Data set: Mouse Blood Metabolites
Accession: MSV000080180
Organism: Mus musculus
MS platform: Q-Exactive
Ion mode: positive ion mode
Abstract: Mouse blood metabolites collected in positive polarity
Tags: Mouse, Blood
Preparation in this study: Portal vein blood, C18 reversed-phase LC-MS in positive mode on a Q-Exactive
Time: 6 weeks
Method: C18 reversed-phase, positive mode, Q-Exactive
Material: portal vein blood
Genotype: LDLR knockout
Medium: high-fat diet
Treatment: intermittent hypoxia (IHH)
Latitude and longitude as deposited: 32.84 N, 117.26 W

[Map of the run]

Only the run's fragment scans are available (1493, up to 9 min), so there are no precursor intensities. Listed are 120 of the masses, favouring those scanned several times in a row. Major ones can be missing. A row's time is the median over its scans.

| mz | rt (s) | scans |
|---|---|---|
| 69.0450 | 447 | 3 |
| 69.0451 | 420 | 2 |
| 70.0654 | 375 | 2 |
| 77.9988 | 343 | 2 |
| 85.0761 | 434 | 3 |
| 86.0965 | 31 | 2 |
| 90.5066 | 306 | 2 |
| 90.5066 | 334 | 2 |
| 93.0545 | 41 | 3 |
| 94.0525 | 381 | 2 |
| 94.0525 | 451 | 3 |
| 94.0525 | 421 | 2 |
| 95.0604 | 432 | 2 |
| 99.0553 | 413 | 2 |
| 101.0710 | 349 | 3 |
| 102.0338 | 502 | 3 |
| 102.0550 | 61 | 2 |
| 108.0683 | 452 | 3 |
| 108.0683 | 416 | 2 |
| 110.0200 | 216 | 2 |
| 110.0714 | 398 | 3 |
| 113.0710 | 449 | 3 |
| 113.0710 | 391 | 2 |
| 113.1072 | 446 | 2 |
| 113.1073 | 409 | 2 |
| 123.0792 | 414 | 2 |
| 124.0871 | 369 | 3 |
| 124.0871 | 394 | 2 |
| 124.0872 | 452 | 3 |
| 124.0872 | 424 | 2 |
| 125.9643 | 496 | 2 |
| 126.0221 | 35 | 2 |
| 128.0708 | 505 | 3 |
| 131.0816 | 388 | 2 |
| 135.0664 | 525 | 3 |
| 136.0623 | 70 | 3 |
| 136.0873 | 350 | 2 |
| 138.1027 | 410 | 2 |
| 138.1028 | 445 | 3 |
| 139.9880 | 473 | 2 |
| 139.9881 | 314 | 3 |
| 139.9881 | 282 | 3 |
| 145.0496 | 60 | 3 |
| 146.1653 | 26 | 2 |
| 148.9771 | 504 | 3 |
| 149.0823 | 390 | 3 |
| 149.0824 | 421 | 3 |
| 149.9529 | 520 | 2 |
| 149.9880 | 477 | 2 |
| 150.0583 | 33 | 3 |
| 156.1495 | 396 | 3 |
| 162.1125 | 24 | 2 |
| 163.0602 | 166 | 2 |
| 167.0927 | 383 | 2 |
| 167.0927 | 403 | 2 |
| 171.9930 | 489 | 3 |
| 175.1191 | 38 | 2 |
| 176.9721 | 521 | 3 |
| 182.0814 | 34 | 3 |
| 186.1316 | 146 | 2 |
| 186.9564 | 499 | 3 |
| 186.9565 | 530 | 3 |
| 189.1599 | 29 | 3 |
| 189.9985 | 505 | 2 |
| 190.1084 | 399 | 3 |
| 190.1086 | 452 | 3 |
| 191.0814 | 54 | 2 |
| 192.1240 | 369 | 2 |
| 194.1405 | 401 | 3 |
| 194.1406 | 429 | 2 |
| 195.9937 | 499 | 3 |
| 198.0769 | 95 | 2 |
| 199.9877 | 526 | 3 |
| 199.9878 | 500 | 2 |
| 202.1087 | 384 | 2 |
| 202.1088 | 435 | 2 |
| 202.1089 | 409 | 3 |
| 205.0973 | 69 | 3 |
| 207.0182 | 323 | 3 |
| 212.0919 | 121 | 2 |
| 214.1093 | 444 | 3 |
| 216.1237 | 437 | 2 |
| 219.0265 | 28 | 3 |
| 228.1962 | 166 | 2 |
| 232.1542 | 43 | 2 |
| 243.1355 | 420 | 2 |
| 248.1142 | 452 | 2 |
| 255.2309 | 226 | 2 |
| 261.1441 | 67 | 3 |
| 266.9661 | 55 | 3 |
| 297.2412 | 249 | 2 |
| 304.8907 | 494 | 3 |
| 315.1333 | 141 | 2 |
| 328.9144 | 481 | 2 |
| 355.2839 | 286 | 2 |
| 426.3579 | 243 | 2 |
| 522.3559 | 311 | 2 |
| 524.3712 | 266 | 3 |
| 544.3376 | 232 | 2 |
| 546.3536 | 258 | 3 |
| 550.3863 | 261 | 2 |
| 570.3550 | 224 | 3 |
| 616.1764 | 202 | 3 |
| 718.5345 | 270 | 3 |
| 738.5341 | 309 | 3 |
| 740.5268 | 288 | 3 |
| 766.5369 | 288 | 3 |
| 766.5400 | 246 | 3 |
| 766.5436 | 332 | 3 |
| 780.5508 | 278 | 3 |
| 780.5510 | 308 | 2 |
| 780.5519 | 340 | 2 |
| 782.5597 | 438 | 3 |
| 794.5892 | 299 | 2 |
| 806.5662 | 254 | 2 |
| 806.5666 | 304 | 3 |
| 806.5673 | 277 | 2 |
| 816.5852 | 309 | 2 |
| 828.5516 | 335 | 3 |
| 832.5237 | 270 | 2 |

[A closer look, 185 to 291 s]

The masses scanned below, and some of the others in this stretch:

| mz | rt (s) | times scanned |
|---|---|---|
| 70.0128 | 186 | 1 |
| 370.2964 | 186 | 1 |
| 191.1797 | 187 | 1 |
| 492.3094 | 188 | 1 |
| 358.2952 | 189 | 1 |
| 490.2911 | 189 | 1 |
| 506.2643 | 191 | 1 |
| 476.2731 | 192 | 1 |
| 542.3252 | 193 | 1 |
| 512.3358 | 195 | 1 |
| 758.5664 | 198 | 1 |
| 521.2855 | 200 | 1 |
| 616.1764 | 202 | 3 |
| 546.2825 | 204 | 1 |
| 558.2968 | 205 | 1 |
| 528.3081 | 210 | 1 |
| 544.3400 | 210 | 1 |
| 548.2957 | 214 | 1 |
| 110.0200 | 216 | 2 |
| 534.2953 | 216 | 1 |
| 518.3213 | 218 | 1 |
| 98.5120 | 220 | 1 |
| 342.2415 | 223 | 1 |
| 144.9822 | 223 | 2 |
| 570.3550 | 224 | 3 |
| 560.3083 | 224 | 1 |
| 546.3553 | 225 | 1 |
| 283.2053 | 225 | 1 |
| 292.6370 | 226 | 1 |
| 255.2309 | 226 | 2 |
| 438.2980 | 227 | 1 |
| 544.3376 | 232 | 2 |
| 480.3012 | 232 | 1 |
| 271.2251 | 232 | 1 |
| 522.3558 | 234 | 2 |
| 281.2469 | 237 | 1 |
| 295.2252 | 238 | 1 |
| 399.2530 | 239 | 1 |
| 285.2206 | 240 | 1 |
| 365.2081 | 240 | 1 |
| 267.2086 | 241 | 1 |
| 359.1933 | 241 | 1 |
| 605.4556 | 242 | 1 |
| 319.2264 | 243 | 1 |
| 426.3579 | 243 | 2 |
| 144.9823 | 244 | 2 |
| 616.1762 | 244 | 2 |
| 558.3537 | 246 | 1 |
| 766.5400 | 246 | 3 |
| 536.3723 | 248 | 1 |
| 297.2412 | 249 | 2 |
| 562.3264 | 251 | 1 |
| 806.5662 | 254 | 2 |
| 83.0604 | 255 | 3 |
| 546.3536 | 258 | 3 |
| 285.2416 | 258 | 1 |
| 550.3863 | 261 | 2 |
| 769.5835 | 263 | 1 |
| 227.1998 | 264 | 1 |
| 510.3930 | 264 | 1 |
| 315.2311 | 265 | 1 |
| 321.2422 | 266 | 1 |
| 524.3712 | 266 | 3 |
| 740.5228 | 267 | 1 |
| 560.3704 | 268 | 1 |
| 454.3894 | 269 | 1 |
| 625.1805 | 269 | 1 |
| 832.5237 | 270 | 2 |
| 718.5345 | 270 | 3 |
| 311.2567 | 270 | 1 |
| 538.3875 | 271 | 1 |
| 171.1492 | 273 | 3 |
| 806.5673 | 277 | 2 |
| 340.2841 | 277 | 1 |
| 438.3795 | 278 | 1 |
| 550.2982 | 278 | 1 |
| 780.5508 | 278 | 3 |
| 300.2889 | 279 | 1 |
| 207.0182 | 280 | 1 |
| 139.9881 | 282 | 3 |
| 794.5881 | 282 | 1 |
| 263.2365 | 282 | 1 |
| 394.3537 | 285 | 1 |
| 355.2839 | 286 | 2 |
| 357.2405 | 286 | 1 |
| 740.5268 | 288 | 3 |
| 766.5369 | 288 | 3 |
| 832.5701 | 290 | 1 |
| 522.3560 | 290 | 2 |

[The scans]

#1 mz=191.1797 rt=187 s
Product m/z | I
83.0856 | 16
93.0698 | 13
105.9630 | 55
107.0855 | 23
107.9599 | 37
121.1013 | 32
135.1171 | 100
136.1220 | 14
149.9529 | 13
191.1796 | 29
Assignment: Ion formula C14H23+; adduct and structure open. Estimated probability 1.00.
Peak assignments:
83.0856: C6H11+ (C8H12 lost)
93.0698: C7H9+ (C7H14 lost)
107.0855: C8H11+ (C6H12 lost)
121.1013: C9H13+ (C5H10 lost)
135.1171: C10H15+ (C4H8 lost)
191.1796: C14H23+ (precursor)

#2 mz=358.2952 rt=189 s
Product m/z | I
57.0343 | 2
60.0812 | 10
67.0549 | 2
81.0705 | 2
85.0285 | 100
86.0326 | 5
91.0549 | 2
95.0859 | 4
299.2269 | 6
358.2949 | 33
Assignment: Ion formula C20H40NO4+; adduct and structure open. Estimated probability 1.00.
Peak assignments:
60.0812: C3H10N+
85.0285: C4H5O2+
358.2949: C20H40NO4+ (precursor)

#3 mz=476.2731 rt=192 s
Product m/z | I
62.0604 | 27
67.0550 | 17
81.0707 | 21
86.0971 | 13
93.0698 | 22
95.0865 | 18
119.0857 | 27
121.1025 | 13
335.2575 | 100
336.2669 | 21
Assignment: Ion C23H43NO7P+, likely [M+H]+ of C23H42NO7P; structure open. Estimated probability 0.94. Class: Glycerophospholipids.
Peak assignments:
62.0604: C2H8NO+
67.0550: C5H7+
81.0707: C6H9+
86.0971: C5H12N+
93.0698: C7H9+
95.0865: C7H11+
119.0857: C9H11+
121.1025: C9H13+
335.2575: C21H35O3+ (C2H8NO4P lost)
336.2669: C17H39NO3P+ (C6H4O4 lost)

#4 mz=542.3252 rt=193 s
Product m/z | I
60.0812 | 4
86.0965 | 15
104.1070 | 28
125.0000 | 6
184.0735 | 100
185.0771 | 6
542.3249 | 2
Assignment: Lipid: LPC 20:5 (C28H48NO7P, [M+H]+).
Peak assignments:
86.0965: C5H12N+
104.1070: C5H14NO+
125.0000: C2H6O4P+
184.0735: C5H15NO4P+
542.3249: C28H49NO7P+ (precursor)

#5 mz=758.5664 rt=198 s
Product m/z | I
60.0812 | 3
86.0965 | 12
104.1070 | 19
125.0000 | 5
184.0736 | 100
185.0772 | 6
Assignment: Lipid: PC 34:2 (C42H80NO8P, [M+H]+).
Peak assignments:
86.0965: C5H12N+
104.1070: C5H14NO+
125.0000: C2H6O4P+
184.0736: C5H15NO4P+

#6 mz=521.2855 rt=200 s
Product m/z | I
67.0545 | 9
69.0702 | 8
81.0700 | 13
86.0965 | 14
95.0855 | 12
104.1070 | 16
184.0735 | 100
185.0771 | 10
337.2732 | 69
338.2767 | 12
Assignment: Small ions: 104.1070 C5H14NO+, 95.0855 C7H11+, 86.0965 C5H12N+, 81.0700 C6H9+, 69.0702 C5H9+, 67.0545 C5H7+. Commonly read as 104.1070 (choline), though other structures fit. Formula: undetermined. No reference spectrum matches.

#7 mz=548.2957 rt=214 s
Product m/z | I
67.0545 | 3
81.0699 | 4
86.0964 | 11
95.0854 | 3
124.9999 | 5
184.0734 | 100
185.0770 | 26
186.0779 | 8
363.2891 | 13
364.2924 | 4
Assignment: Best ion formula, uncertain: C24H48NNaO9P+. This ion alone may not settle the call. Estimated probability 0.84.
Peak assignments:
86.0964: C5H12N+

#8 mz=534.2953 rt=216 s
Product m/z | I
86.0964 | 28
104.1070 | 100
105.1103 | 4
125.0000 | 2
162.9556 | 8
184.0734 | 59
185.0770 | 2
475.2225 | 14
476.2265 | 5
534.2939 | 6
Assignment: Likely the lipid LPC 16:0 or its isomer PC O-16:0 (C24H50NO7P, [M+K]+). A better scan would help confirm this. Estimated probability 0.71.
Peak assignments:
86.0964: C5H12N+
104.1070: C5H14NO+
162.9556: C2H5KO4P+
475.2225: C21H41KO7P+ (C3H9N lost)
534.2939: C24H50KNO7P+ (precursor)

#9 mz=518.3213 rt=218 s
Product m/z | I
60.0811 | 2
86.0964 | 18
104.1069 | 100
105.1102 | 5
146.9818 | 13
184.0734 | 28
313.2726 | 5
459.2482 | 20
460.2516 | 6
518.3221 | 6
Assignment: Elutes with scan 8, and the two masses fit one molecule, C24H50NO7P, as [M+K]+ there and [M+Na]+ here. Lipid LPC 16:0 (C24H50NO7P, [M+Na]+), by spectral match. The spectrum gives chain length, not branching or attachment site. Belongs to lysophosphatidylcholine.
Peak assignments:
60.0811: C3H10N+
86.0964: C5H12N+
104.1069: C5H14NO+
146.9818: C2H5NaO4P+
313.2726: C19H37O3+
459.2482: C21H41NaO7P+ (C3H9N lost)
518.3221: C24H50NNaO7P+ (precursor)

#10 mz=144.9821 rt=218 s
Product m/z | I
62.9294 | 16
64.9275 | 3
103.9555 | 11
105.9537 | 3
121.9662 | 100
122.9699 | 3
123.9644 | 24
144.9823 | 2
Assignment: Likely inorganic or metal-containing ion. Estimated probability 0.80.

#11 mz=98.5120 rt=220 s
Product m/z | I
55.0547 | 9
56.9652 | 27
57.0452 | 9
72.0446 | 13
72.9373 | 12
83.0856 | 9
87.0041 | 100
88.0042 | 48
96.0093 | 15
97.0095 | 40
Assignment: Formula: undetermined. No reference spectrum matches.

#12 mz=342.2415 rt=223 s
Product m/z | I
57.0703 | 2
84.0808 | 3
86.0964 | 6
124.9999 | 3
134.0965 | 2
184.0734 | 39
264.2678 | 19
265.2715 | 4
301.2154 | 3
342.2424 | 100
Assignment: Small ions: 134.0965 C9H12N+, 86.0964 C5H12N+, 84.0808 C5H10N+, 57.0703 C4H9+. Formula: undetermined. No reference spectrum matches.

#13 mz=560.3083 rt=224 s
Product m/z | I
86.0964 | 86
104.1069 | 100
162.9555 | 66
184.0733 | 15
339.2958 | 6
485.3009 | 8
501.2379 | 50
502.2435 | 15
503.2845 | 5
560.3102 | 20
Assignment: Ion C26H52KNO7P+, likely [M+K]+ of C26H52NO7P; structure open. Estimated probability 0.91.
Peak assignments:
86.0964: C5H12N+
104.1069: C5H14NO+
162.9555: C2H5KO4P+
485.3009: C26H46O6P+
501.2379: C23H43KO7P+ (C3H9N lost)
560.3102: C26H52KNO7P+ (precursor)

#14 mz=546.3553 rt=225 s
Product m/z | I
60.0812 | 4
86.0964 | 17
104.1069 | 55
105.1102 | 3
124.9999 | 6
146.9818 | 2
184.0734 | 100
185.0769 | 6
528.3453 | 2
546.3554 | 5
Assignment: Likely the lipid LPC 20:3 (C28H52NO7P, [M+H]+). Estimated probability 0.72.
Peak assignments:
86.0964: C5H12N+
104.1069: C5H14NO+
124.9999: C2H6O4P+
184.0734: C5H15NO4P+
546.3554: C28H53NO7P+ (precursor)

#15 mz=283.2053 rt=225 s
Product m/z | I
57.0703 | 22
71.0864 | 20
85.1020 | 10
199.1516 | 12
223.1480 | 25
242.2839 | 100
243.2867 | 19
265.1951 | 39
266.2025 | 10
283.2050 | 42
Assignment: Best ion formula, uncertain: C20H27O+.

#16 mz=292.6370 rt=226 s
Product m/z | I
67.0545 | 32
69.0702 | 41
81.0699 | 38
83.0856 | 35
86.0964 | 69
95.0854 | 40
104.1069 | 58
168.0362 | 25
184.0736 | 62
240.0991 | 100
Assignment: Small ions: 86.0964 C5H12N+, 83.0856 C6H11+, 81.0699 C6H9+, 69.0702 C5H9+, 67.0545 C5H7+. Formula: undetermined. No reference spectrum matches.

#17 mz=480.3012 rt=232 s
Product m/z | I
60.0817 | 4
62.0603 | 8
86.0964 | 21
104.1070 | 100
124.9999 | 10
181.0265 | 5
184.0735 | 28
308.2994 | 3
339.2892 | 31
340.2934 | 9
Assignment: Small ions: 104.1070 C5H14NO+, 86.0964 C5H12N+, 62.0603 C2H8NO+. Commonly read as 104.1070 (choline), though other structures fit. Formula: undetermined. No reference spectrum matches.

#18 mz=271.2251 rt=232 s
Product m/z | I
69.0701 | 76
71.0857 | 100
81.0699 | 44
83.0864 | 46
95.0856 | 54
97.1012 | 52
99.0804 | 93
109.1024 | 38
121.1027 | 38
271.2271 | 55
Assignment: Ion formula C16H31O3+; adduct and structure open. Estimated probability 1.00.
Peak assignments:
69.0701: C5H9+
71.0857: C5H11+
81.0699: C6H9+ (C10H22O3 lost)
83.0864: C6H11+ (C10H20O3 lost)
95.0856: C7H11+ (C9H20O3 lost)
97.1012: C7H13+ (C9H18O3 lost)
99.0804: C6H11O+ (C10H20O2 lost)
109.1024: C8H13+ (C8H18O3 lost)
271.2271: C16H31O3+ (precursor)

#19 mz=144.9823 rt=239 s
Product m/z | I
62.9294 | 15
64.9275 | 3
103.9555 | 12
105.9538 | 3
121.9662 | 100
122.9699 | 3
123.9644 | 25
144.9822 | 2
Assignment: Likely inorganic or metal-containing ion. Estimated probability 0.80.

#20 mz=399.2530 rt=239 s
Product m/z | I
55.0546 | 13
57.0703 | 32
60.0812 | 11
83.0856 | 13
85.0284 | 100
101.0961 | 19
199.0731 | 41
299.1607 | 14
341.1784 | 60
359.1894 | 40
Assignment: [M+H]+ of C18H39O7P; best candidate, uncertain: Tri(butoxyethyl)phosphate, CCCCOCCOP(=O)(OCCOCCCC)OCCOCCCC. A better scan would help confirm this. Estimated probability 0.60.
Ranked candidates for C18H39O7P [M+H]+:
Tri(butoxyethyl)phosphate, CCCCOCCOP(=O)(OCCOCCCC)OCCOCCCC, p=0.60
tris[2-(2-methylpropoxy)ethyl] phosphate, CC(C)COCCOP(=O)(OCCOCC(C)C)OCCOCC(C)C, p=0.04
tris(2-butan-2-yloxyethyl) phosphate, CCC(C)OCCOP(=O)(OCCOC(C)CC)OCCOC(C)CC, p=0.03
something else, p=0.33
Peak assignments:
55.0546: C4H7+
57.0703: C4H9+
83.0856: C6H11+
85.0284: C4H5O2+
101.0961: C6H13O+
199.0731: C6H16O5P+
299.1607: C12H28O6P+ (C6H12O lost)

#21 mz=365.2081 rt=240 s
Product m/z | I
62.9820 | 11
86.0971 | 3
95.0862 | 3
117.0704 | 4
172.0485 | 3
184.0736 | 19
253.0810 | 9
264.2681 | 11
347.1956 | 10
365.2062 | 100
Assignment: Precursor loses H2O to 347.1956. Small ions: 117.0704 C9H9+, 95.0862 C7H11+, 86.0971 C5H12N+. Formula: undetermined. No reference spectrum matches.

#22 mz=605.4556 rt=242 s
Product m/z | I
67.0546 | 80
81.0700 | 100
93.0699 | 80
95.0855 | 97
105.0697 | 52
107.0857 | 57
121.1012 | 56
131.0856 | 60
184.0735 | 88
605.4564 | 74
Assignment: Small ions: 131.0856 C10H11+, 121.1012 C9H13+, 107.0857 C8H11+, 105.0697 C8H9+, 95.0855 C7H11+, 93.0699 C7H9+, 81.0700 C6H9+, 67.0546 C5H7+. Formula: undetermined. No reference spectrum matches.

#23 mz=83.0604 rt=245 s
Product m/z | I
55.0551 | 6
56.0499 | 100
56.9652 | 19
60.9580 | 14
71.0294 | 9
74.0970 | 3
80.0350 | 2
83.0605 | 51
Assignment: [M+H]+ of C4H6N2; best candidate, uncertain: Fomepizole, Cc1cn[nH]c1. Estimated probability 0.51. Class: Azoles.
Ranked candidates for C4H6N2 [M+H]+:
Fomepizole, Cc1cn[nH]c1, p=0.51
4-methylimidazole, Cc1cnc[nH]1, p=0.07
something else, p=0.42
Peak assignments:
56.0499: C3H6N+ (HCN lost)
83.0605: C4H7N2+ (precursor)

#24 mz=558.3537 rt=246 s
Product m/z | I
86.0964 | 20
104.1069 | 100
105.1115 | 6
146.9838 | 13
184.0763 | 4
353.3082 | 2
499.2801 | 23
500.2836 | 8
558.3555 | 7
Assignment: Tentatively the lipid LPC 19:1 (C27H54NO7P, [M+Na]+). Estimated probability 0.50.
Peak assignments:
86.0964: C5H12N+
104.1069: C5H14NO+
146.9838: C4H4O4P+
184.0763: C12H10NO+
499.2801: C24H45NaO7P+ (C3H9N lost)
558.3555: C27H54NNaO7P+ (precursor)

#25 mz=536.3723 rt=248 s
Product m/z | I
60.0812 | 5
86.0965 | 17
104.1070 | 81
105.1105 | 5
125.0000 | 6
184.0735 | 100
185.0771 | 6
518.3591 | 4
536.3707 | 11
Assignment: Elutes with scan 24, and the two masses fit one molecule, C27H54NO7P, as [M+Na]+ there and [M+H]+ here. LPC 19:1, C27H54NO7P, [M+H]+; lysophosphatidylcholine by its class-specific fragments.
Peak assignments:
60.0812: C3H10N+
86.0965: C5H12N+
104.1070: C5H14NO+
125.0000: C2H6O4P+
184.0735: C5H15NO4P+
518.3591: C27H53NO6P+ (H2O lost)
536.3707: C27H55NO7P+ (precursor)

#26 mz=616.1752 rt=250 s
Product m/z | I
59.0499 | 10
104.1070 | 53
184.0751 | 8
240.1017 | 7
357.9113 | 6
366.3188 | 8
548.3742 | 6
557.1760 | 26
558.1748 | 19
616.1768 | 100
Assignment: Small ions: 104.1070 C5H14NO+, 59.0499 C3H7O+. Commonly read as 104.1070 (choline), though other structures fit. Formula: undetermined. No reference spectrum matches.

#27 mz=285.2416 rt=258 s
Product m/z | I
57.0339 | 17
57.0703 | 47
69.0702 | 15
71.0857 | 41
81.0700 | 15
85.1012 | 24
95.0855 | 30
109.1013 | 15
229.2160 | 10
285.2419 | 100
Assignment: Best ion formula, uncertain: C17H33O3+. Estimated probability 0.80.
Peak assignments:
57.0339: C3H5O+
57.0703: C4H9+
69.0702: C5H9+
71.0857: C5H11+
81.0700: C6H9+
85.1012: C6H13+
95.0855: C7H11+ (C10H22O3 lost)
109.1013: C8H13+ (C9H20O3 lost)
229.2160: C14H29O2+ (C3H4O lost)
285.2419: C17H33O3+ (precursor)

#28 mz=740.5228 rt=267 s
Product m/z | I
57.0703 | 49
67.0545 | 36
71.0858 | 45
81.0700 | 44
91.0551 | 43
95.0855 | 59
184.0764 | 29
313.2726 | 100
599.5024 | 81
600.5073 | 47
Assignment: Best ion formula, uncertain: C39H76NNaO8P+. Estimated probability 0.87. Class: Glycerophospholipids. This ion alone may not settle the call.
Peak assignments:
57.0703: C4H9+
67.0545: C5H7+
71.0858: C5H11+
81.0700: C6H9+
91.0551: C7H7+
95.0855: C7H11+
184.0764: C12H10NO+
313.2726: C19H37O3+
599.5024: C37H68NaO4+ (C2H8NO4P lost)

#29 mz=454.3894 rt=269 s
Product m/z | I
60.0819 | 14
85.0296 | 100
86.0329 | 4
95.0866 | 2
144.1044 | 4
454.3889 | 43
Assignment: Ion formula C27H52NO4+; adduct and structure open. Estimated probability 1.00. Class: Fatty Acyls.
Peak assignments:
60.0819: C3H10N+
85.0296: C4H5O2+
454.3889: C27H52NO4+ (precursor)

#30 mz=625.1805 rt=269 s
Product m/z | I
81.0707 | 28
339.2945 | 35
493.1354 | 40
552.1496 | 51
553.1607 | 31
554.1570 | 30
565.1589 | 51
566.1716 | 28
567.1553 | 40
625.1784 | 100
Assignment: Precursor loses C2H4O2 to 565.1589, C5H8O4 to 493.1354. Small ions: 81.0707 C6H9+. Formula: undetermined. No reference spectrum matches.

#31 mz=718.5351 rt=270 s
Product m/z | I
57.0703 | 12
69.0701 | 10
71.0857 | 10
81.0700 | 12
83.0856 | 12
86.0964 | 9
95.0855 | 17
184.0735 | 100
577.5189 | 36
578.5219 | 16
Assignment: Ion formula C39H77NO8P+; adduct and structure open. Estimated probability 0.95. Class: Glycerophospholipids.
Peak assignments:
57.0703: C4H9+
69.0701: C5H9+
71.0857: C5H11+
81.0700: C6H9+
83.0856: C6H11+
86.0964: C5H12N+
95.0855: C7H11+
184.0735: C5H15NO4P+
577.5189: C37H69O4+ (C2H8NO4P lost)

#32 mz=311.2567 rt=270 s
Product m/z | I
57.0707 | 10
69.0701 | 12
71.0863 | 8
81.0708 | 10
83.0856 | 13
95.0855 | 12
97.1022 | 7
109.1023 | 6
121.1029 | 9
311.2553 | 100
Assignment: Ion formula C19H35O3+; adduct and structure open. Estimated probability 1.00.
Peak assignments:
57.0707: C4H9+
69.0701: C5H9+
71.0863: C5H11+
81.0708: C6H9+
83.0856: C6H11+
95.0855: C7H11+
97.1022: C7H13+
109.1023: C8H13+
311.2553: C19H35O3+ (precursor)

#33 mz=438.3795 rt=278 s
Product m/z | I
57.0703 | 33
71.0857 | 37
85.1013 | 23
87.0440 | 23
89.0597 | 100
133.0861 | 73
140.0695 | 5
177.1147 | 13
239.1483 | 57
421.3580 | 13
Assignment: Ion C23H52NO6+, likely [M+NH4]+ of C23H48O6; structure open. Estimated probability 0.98. Class: Organooxygen compounds.
Peak assignments:
57.0703: C4H9+
71.0857: C5H11+
85.1013: C6H13+
87.0440: C4H7O2+
239.1483: C10H23O6+ (C13H29N lost)

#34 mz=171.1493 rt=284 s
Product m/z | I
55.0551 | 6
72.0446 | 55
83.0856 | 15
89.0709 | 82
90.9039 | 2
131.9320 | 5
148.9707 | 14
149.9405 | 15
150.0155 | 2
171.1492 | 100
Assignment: Ion C9H19N2O+, likely [M+H]+ of C9H18N2O; structure open. Estimated probability 0.87.
Ranked candidates for C9H18N2O [M+H]+:
3-Cyclohexyl-1,1-dimethylurea, CN(C)C(=O)NC1CCCCC1, p=0.27
something else, p=0.73
Peak assignments:
55.0551: C4H7+ (C5H12N2O lost)
72.0446: C3H6NO+ (C6H13N lost)
83.0856: C6H11+ (C3H8N2O lost)
89.0709: C3H9N2O+ (C6H10 lost)
171.1492: C9H19N2O+ (precursor)

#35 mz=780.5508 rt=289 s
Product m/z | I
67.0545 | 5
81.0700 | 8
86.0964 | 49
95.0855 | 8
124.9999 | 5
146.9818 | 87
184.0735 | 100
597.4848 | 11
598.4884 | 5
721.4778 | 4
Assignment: Tentatively the lipid PC 36:5 (C44H78NO8P, [M+H]+). Estimated probability 0.68.
Peak assignments:
67.0545: C5H7+
81.0700: C6H9+
86.0964: C5H12N+
95.0855: C7H11+
124.9999: C2H6O4P+
184.0735: C5H15NO4P+
721.4778: C41H70O8P+ (C3H9N lost)

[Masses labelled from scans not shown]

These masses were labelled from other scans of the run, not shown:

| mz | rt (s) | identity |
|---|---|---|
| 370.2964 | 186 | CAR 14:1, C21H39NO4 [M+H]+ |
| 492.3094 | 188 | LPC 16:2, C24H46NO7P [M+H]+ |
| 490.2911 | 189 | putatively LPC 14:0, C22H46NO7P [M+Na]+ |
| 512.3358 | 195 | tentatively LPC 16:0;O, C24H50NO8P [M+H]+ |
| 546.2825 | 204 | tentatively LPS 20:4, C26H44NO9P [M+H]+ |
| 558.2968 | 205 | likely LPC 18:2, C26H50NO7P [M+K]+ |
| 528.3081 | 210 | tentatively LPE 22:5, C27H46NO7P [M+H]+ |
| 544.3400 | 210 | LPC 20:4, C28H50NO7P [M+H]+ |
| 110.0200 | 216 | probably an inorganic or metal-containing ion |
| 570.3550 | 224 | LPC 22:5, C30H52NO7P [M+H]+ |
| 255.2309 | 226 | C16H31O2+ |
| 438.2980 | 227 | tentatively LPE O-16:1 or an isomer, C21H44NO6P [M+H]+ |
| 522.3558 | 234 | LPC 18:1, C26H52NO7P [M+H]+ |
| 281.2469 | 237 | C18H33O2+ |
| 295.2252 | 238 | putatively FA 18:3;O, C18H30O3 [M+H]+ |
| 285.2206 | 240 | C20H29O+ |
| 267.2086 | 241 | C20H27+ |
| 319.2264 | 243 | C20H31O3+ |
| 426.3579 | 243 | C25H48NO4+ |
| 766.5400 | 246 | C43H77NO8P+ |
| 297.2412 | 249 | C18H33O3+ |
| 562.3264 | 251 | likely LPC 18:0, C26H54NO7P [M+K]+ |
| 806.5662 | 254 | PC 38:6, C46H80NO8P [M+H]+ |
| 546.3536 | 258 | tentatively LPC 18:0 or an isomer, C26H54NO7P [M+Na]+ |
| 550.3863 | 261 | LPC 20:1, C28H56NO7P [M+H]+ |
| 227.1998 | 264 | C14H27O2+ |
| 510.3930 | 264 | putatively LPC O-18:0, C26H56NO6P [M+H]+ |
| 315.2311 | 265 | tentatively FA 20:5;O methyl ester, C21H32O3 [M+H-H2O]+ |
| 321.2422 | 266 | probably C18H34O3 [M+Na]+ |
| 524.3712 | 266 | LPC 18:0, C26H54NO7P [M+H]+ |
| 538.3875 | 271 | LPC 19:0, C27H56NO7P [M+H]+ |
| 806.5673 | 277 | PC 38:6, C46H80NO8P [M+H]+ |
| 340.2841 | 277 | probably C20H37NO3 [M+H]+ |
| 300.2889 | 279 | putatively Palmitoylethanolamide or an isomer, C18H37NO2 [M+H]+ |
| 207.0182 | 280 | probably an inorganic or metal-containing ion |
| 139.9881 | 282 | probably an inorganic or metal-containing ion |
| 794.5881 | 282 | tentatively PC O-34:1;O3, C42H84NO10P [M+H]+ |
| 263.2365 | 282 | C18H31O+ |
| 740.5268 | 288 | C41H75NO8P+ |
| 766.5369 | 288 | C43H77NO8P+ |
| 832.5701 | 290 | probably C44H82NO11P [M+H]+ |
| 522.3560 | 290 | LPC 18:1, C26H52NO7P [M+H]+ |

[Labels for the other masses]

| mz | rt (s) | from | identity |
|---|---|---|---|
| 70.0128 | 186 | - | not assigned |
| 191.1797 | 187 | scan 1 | C14H23+ |
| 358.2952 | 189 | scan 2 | C20H40NO4+ |
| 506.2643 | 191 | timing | probably [M+K]+ of the molecule that gives 490.2911 (putatively LPC 14:0) |
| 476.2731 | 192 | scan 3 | probably C23H42NO7P [M+H]+ |
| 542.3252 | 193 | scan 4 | LPC 20:5, C28H48NO7P [M+H]+ |
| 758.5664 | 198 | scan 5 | PC 34:2, C42H80NO8P [M+H]+ |
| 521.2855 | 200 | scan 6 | not assigned |
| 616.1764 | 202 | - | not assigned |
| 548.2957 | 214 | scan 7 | tentatively C24H48NNaO9P+ |
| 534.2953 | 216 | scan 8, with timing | probably [M+K]+ of the molecule that gives 518.3213 (putatively LPC 16:0) |
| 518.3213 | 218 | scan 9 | putatively LPC 16:0, C24H50NO7P [M+Na]+ |
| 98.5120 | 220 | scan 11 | not assigned |
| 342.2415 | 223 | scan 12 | not assigned |
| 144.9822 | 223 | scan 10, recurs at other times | probably an inorganic or metal-containing ion (perhaps background, or a peak's tail) |
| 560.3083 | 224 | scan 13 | probably C26H52NO7P [M+K]+ |
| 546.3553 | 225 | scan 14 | likely LPC 20:3, C28H52NO7P [M+H]+ |
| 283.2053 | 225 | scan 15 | tentatively C20H27O+ |
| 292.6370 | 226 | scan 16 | not assigned |
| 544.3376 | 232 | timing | probably [M+Na]+ of the molecule that gives 522.3558 (LPC 18:1) |
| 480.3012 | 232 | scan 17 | not assigned |
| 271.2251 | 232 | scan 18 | C16H31O3+ |
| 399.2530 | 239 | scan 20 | tentatively Tri(butoxyethyl)phosphate, C18H39O7P [M+H]+, usually a lab contaminant |
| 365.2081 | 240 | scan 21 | not assigned |
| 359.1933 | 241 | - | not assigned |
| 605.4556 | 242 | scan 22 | not assigned |
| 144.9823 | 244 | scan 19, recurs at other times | probably an inorganic or metal-containing ion (perhaps background, or a peak's tail) |
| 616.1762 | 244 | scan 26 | not assigned |
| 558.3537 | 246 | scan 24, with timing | probably [M+Na]+ of the molecule that gives 536.3723 (LPC 19:1) |
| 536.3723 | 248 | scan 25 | LPC 19:1, C27H54NO7P [M+H]+ |
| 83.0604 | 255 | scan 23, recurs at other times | tentatively Fomepizole, C4H6N2 [M+H]+ (perhaps background, or a peak's tail) |
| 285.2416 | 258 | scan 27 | tentatively C17H33O3+ |
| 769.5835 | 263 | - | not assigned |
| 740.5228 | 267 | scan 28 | tentatively C39H76NNaO8P+ |
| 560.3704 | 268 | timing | probably [M+Na]+ of the molecule that gives 538.3875 (LPC 19:0) |
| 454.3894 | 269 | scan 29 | C27H52NO4+ |
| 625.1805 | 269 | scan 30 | not assigned |
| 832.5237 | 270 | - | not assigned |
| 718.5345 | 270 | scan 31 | C39H77NO8P+ |
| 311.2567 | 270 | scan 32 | C19H35O3+ |
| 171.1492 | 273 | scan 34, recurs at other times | probably C9H18N2O [M+H]+ (perhaps background, or a peak's tail) |
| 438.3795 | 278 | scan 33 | probably C23H48O6 [M+NH4]+ |
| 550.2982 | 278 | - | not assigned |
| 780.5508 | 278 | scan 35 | tentatively PC 36:5, C44H78NO8P [M+H]+ |
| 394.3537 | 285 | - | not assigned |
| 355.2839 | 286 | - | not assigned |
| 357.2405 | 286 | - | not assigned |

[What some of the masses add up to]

- At 189 s, 2 masses probably come from one molecule, putatively LPC 14:0 (C22H46NO7P): 490.2911 [M+Na]+ and 506.2643 [M+K]+.
- At 218 s, 2 masses probably come from one molecule, putatively LPC 16:0 (C24H50NO7P): 518.3213 [M+Na]+ and 534.2953 [M+K]+.
- At 234 s, 2 masses probably come from one molecule, LPC 18:1 (C26H52NO7P): 522.3558 [M+H]+ and 544.3376 [M+Na]+.
- At 248 s, 2 masses probably come from one molecule, LPC 19:1 (C27H54NO7P): 536.3723 [M+H]+ and 558.3537 [M+Na]+.
- At 271 s, 2 masses probably come from one molecule, LPC 19:0 (C27H56NO7P): 538.3875 [M+H]+ and 560.3704 [M+Na]+.